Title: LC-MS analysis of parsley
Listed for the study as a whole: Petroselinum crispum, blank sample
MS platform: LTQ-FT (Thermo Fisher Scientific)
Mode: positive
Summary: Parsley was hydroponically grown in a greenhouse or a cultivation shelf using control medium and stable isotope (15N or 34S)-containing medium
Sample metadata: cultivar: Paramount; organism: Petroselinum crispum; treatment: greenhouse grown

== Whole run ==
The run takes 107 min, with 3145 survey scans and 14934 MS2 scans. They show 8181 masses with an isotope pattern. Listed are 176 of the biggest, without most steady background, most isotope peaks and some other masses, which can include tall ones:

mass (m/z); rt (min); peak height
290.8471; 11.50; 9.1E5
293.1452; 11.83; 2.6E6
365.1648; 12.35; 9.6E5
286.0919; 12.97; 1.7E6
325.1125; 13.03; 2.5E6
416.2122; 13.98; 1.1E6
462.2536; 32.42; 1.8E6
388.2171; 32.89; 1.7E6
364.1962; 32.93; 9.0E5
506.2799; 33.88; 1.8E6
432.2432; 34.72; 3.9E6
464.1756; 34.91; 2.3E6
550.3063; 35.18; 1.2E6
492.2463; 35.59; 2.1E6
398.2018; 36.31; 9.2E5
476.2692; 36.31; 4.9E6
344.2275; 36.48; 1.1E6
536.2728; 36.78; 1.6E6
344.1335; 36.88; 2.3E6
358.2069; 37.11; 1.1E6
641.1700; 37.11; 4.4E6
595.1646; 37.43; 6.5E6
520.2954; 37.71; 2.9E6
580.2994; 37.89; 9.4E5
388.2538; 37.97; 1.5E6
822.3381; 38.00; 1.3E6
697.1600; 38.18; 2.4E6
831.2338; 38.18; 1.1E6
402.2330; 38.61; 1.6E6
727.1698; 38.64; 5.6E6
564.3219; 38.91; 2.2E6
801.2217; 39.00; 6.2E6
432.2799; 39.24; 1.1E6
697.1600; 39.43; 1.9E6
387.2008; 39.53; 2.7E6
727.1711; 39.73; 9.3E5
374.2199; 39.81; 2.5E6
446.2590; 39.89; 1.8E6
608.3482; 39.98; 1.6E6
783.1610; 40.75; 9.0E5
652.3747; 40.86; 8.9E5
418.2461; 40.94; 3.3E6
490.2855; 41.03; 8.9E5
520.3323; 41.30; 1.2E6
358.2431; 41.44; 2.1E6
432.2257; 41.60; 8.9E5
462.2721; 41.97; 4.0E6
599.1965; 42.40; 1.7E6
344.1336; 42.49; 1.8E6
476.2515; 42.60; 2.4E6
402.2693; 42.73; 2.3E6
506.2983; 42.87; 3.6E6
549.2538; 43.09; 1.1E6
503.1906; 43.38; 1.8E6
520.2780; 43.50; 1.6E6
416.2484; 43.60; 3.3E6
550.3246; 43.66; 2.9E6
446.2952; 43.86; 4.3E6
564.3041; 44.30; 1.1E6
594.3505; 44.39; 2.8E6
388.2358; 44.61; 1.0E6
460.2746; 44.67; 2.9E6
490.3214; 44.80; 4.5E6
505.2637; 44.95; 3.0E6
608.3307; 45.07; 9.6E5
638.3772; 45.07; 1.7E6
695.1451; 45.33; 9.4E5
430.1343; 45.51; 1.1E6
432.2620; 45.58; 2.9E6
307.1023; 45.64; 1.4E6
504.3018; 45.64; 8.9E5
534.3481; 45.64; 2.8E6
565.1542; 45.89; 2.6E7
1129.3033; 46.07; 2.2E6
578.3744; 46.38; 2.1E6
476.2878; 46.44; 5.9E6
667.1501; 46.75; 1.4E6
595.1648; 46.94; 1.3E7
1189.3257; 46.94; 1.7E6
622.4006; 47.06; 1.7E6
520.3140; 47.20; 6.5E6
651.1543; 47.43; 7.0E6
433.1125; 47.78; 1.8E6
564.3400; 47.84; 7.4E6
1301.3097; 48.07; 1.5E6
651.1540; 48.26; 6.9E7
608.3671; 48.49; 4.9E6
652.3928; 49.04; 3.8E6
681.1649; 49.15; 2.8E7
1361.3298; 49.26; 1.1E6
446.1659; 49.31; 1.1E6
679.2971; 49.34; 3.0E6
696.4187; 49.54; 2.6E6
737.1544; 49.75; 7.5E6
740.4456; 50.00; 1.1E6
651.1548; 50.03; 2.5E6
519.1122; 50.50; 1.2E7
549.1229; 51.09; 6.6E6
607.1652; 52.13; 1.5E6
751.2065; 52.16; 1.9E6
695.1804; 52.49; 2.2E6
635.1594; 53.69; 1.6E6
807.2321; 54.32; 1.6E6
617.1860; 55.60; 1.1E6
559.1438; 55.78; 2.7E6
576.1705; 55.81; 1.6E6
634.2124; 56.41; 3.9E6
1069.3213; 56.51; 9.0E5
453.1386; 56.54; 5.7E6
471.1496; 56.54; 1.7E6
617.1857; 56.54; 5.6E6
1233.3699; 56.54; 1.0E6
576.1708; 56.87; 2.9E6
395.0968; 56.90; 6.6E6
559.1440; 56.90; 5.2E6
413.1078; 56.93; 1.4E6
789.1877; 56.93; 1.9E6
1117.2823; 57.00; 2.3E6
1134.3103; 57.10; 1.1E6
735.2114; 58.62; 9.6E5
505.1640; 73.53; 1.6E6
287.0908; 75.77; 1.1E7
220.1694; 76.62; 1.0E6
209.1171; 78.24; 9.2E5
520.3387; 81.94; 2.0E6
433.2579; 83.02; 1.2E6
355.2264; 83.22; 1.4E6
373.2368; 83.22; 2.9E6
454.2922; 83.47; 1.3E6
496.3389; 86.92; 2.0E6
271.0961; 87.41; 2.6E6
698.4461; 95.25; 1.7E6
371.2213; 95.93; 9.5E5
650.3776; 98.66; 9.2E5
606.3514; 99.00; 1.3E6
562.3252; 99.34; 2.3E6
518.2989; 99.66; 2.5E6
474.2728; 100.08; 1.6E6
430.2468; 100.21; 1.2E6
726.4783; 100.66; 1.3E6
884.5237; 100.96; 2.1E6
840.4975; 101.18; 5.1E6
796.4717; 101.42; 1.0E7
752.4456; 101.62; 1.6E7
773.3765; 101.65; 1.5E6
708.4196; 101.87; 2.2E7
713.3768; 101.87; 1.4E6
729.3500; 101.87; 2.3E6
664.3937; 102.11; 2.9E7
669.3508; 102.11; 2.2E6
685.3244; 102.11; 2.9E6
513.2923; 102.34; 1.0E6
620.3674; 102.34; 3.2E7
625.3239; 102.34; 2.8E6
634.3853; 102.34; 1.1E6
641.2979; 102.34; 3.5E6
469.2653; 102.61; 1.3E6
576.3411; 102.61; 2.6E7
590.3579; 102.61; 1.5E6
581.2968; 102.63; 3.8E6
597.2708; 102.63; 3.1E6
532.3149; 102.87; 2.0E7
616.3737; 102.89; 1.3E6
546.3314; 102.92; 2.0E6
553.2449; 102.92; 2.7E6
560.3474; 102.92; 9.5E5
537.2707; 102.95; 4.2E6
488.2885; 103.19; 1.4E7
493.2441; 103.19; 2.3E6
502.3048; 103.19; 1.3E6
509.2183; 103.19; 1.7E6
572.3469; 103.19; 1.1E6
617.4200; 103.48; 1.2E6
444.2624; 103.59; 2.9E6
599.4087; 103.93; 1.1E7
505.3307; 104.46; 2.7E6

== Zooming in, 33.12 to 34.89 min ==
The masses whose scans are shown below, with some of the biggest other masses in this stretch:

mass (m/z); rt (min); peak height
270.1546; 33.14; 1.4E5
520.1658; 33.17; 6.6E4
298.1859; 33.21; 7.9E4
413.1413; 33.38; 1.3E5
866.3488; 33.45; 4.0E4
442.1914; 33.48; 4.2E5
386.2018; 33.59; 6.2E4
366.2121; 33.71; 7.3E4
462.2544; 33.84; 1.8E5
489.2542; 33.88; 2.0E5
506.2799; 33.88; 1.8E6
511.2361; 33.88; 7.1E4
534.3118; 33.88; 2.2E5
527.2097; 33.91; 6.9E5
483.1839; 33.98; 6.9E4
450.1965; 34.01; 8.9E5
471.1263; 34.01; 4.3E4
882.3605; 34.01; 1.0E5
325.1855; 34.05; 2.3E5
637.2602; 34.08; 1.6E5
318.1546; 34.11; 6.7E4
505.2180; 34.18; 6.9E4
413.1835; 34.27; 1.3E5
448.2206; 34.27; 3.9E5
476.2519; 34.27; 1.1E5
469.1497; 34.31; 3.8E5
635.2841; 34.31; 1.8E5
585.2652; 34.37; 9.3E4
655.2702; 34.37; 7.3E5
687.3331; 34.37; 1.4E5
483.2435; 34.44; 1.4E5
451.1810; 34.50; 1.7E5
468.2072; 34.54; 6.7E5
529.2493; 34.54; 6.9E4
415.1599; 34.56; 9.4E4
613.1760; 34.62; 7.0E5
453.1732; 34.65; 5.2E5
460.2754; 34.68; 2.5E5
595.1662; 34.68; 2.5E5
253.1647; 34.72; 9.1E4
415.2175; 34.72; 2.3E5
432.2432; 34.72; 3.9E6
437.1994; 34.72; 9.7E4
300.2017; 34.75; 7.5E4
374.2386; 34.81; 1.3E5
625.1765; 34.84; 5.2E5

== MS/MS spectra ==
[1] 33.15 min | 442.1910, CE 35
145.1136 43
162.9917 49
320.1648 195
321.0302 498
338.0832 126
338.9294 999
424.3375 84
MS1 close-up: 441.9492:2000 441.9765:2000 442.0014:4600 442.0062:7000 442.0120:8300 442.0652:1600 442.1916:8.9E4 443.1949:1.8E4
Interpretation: The ion is C17H32NO12+. A better scan would help confirm this. Some main peaks are unassigned, so the spectrum may be mixed.

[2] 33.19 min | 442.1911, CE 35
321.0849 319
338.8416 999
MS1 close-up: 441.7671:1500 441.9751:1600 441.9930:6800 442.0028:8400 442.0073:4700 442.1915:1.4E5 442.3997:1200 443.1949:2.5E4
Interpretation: The ion is C17H32NO12+. A better scan would help confirm this. Some main peaks are unassigned, so the spectrum may be mixed.

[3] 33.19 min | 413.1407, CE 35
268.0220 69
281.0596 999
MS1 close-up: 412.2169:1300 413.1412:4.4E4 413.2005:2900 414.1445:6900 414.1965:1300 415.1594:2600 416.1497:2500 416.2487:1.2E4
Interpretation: Not annotated.

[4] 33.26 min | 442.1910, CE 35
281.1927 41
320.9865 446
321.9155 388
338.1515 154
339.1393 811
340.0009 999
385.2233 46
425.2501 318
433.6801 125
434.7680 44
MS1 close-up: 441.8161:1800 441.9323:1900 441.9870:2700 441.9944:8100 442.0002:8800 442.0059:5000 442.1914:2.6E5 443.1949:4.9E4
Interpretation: The ion is C17H32NO12+. A better scan would help confirm this. Some main peaks are unassigned, so the spectrum may be mixed.

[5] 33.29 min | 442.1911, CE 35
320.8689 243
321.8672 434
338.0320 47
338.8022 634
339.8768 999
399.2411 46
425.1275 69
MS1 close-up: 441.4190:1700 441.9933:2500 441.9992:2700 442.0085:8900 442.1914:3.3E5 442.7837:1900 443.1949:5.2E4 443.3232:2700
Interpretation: The ion is C17H32NO12+. A better scan would help confirm this. Some main peaks are unassigned, so the spectrum may be mixed.

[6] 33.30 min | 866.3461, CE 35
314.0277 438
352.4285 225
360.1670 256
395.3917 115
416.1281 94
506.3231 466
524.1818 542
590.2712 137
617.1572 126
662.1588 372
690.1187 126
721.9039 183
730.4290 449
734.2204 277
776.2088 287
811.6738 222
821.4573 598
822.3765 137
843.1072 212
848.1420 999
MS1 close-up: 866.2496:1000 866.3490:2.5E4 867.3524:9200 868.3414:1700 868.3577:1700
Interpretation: Ion formula probably C34H60NO24+. This ion alone may not settle the call. Some main peaks are unassigned, so the spectrum may be mixed.

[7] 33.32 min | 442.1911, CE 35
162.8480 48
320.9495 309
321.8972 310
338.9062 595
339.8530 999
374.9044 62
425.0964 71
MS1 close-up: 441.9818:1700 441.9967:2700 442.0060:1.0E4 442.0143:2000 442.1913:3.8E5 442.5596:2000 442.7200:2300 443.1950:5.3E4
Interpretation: The ion is C17H32NO12+. A better scan would help confirm this. Some main peaks are unassigned, so the spectrum may be mixed.

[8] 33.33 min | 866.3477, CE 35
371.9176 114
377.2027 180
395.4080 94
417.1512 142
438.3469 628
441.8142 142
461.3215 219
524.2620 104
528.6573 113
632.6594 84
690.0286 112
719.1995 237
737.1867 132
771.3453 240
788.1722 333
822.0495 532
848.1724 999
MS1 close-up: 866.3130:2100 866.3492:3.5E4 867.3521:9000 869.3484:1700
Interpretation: Ion formula probably C34H60NO24+. This ion alone may not settle the call. Some main peaks are unassigned, so the spectrum may be mixed.

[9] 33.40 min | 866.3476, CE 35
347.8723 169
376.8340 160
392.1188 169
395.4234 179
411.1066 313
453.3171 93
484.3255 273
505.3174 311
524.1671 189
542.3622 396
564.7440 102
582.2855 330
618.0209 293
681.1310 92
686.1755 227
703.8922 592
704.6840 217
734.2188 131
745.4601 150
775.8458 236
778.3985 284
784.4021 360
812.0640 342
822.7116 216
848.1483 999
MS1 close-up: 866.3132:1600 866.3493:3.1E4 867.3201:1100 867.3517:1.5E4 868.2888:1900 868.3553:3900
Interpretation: Ion formula probably C34H60NO24+. This ion alone may not settle the call. Some main peaks are unassigned, so the spectrum may be mixed.

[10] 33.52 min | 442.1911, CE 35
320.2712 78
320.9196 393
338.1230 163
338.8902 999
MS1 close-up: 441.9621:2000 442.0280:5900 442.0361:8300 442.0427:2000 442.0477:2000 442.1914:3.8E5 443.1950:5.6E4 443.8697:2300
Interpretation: The ion is C17H32NO12+. A better scan would help confirm this. Some main peaks are unassigned, so the spectrum may be mixed.

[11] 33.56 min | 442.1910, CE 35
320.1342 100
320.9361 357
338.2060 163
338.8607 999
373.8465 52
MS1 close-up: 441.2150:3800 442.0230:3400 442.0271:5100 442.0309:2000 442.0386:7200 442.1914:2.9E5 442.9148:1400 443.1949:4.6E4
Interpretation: The ion is C17H32NO12+. A better scan would help confirm this. Some main peaks are unassigned, so the spectrum may be mixed.

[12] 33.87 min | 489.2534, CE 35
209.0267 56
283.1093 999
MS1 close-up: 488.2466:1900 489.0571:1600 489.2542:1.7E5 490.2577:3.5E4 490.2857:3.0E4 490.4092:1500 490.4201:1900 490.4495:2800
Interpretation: Formula only (level 4): C26H29FN8O, [M+H]+.
Peaks:
- m/z 283.1093 C14H12FN6+

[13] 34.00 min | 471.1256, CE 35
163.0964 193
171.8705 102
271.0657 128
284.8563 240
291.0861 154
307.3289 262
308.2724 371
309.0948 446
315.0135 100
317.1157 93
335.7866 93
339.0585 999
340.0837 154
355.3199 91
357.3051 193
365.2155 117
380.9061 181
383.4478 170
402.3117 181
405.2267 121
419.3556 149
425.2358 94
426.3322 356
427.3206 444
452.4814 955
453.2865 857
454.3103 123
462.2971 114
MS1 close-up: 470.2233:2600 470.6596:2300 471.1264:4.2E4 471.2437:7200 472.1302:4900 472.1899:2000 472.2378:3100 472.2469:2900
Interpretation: Ion formula probably C19H28KO11+. This ion alone may not settle the call. Some main peaks are unassigned, so the spectrum may be mixed.

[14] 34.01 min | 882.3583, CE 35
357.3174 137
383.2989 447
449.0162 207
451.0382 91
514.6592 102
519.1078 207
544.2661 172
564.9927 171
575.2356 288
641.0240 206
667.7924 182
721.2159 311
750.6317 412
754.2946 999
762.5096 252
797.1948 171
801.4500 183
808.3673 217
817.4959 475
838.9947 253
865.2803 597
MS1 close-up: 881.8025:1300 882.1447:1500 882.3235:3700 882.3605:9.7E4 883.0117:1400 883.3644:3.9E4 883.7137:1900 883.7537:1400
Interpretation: Ion formula probably C38H60NO22+. This ion alone may not settle the call. Some main peaks are unassigned, so the spectrum may be mixed.

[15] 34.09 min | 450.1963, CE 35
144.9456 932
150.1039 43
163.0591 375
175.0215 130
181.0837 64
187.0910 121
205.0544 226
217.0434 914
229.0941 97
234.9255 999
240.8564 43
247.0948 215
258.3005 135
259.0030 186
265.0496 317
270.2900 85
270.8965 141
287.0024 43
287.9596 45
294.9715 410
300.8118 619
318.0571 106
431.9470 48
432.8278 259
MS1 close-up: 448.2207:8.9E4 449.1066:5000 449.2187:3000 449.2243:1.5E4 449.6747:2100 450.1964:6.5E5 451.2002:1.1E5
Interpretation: The ion is C19H32NO11+. A better scan would help confirm this. Some main peaks are unassigned, so the spectrum may be mixed.

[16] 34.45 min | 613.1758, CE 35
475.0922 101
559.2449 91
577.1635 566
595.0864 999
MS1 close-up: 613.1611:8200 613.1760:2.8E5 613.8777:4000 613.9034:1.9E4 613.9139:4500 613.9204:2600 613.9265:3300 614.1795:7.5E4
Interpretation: Ion formula probably C27H33O16+. A better scan would help confirm this. Some main peaks are unassigned, so the spectrum may be mixed.

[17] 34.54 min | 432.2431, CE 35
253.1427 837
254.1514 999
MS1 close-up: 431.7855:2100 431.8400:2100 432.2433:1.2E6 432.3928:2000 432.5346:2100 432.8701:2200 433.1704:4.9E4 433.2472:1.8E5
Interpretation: Formula candidates: C17H38NO11+, score 0.53. The first would be C17H34O11 as [M+NH4]+.

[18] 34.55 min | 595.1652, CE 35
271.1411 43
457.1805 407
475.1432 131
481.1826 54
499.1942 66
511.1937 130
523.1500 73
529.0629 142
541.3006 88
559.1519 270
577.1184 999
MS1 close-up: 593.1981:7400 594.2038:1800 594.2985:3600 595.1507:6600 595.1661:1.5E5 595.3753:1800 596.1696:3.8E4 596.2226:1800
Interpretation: Ion formula probably C27H31O15+. This ion alone may not settle the call. Some main peaks are unassigned, so the spectrum may be mixed.

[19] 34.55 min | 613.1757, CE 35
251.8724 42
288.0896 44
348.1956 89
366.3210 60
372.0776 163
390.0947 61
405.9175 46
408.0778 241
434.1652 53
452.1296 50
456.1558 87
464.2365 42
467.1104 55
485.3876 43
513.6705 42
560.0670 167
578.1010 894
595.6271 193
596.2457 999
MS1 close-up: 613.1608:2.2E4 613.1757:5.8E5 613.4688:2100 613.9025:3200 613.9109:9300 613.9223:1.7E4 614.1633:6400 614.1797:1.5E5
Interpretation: Ion formula probably C27H33O16+. A better scan would help confirm this. Some main peaks are unassigned, so the spectrum may be mixed.

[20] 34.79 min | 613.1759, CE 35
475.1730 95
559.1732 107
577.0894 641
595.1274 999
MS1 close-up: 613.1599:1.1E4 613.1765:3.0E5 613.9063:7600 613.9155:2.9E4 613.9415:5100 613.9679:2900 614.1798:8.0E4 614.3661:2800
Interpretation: Ion formula probably C27H33O16+. A better scan would help confirm this. Some main peaks are unassigned, so the spectrum may be mixed.

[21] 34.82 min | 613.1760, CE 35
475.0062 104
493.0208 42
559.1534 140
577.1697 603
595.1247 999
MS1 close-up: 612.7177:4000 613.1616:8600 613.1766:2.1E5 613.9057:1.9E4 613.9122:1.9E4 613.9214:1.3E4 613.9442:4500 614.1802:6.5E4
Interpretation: Ion formula probably C27H33O16+. A better scan would help confirm this. Some main peaks are unassigned, so the spectrum may be mixed.

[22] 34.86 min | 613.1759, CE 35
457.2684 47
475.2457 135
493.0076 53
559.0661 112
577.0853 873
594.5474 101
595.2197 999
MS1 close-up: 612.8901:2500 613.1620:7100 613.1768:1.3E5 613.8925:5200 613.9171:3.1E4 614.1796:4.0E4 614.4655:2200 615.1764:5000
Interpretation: Ion formula probably C27H33O16+. A better scan would help confirm this. Some main peaks are unassigned, so the spectrum may be mixed.

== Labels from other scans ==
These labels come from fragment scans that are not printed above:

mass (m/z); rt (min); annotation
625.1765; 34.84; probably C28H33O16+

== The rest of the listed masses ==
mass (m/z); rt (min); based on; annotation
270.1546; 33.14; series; likely an ethoxylated polymer, in a series 44.026 Da apart in neutral mass
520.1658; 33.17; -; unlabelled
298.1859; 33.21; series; likely an ethoxylated polymer, in a series 44.026 Da apart in neutral mass
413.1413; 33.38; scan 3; unlabelled
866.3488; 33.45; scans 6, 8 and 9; tentatively C34H60NO24+ (the spectrum may be mixed)
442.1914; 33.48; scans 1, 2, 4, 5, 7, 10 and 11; probably C17H32NO12+ (the spectrum may be mixed)
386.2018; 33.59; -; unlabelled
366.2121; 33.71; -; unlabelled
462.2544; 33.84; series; likely an ethoxylated polymer, in a series 44.026 Da apart in neutral mass
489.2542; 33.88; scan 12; probably C26H29FN8O [M+H]+
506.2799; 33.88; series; likely an ethoxylated polymer, in a series 44.026 Da apart in neutral mass
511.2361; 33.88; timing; probably [M+Na]+ of the molecule that gives 489.2542 (C26H29FN8O)
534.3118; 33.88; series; likely an ethoxylated polymer, in a series 44.026 Da apart in neutral mass
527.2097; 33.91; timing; probably [M+K]+ of the molecule that gives 489.2542 (C26H29FN8O)
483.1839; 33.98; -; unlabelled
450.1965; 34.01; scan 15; probably C19H32NO11+ (the spectrum may be mixed)
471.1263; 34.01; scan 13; tentatively C19H28KO11+ (the spectrum may be mixed)
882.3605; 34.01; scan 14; tentatively C38H60NO22+ (the spectrum may be mixed)
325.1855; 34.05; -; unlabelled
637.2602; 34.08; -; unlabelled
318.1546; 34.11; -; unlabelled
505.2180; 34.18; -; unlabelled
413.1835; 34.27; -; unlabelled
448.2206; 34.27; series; likely an ethoxylated polymer, in a series 44.026 Da apart in neutral mass
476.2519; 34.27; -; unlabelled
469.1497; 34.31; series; likely an ethoxylated polymer, in a series 44.026 Da apart in neutral mass
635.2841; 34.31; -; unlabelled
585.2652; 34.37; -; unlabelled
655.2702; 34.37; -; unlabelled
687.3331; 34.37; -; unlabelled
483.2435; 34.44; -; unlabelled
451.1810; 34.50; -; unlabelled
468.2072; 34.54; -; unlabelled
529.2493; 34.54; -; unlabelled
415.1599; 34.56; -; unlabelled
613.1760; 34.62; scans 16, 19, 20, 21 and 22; tentatively C27H33O16+ (the spectrum may be mixed)
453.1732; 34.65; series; likely an ethoxylated polymer, in a series 44.026 Da apart in neutral mass
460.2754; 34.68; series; likely an ethoxylated polymer, in a series 44.026 Da apart in neutral mass
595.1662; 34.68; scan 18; tentatively C27H31O15+ (the spectrum may be mixed)
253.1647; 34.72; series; likely an ethoxylated polymer, in a series 44.026 Da apart in neutral mass
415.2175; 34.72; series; likely an ethoxylated polymer, in a series 44.026 Da apart in neutral mass
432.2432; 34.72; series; likely an ethoxylated polymer, in a series 44.026 Da apart in neutral mass
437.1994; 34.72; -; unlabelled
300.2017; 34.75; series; likely an ethoxylated polymer, in a series 44.026 Da apart in neutral mass
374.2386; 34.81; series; likely an ethoxylated polymer, in a series 44.026 Da apart in neutral mass

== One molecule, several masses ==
- At 33.88 min, 3 masses probably come from one molecule, C26H29FN8O: 489.2542 [M+H]+, 511.2361 [M+Na]+ and 527.2097 [M+K]+.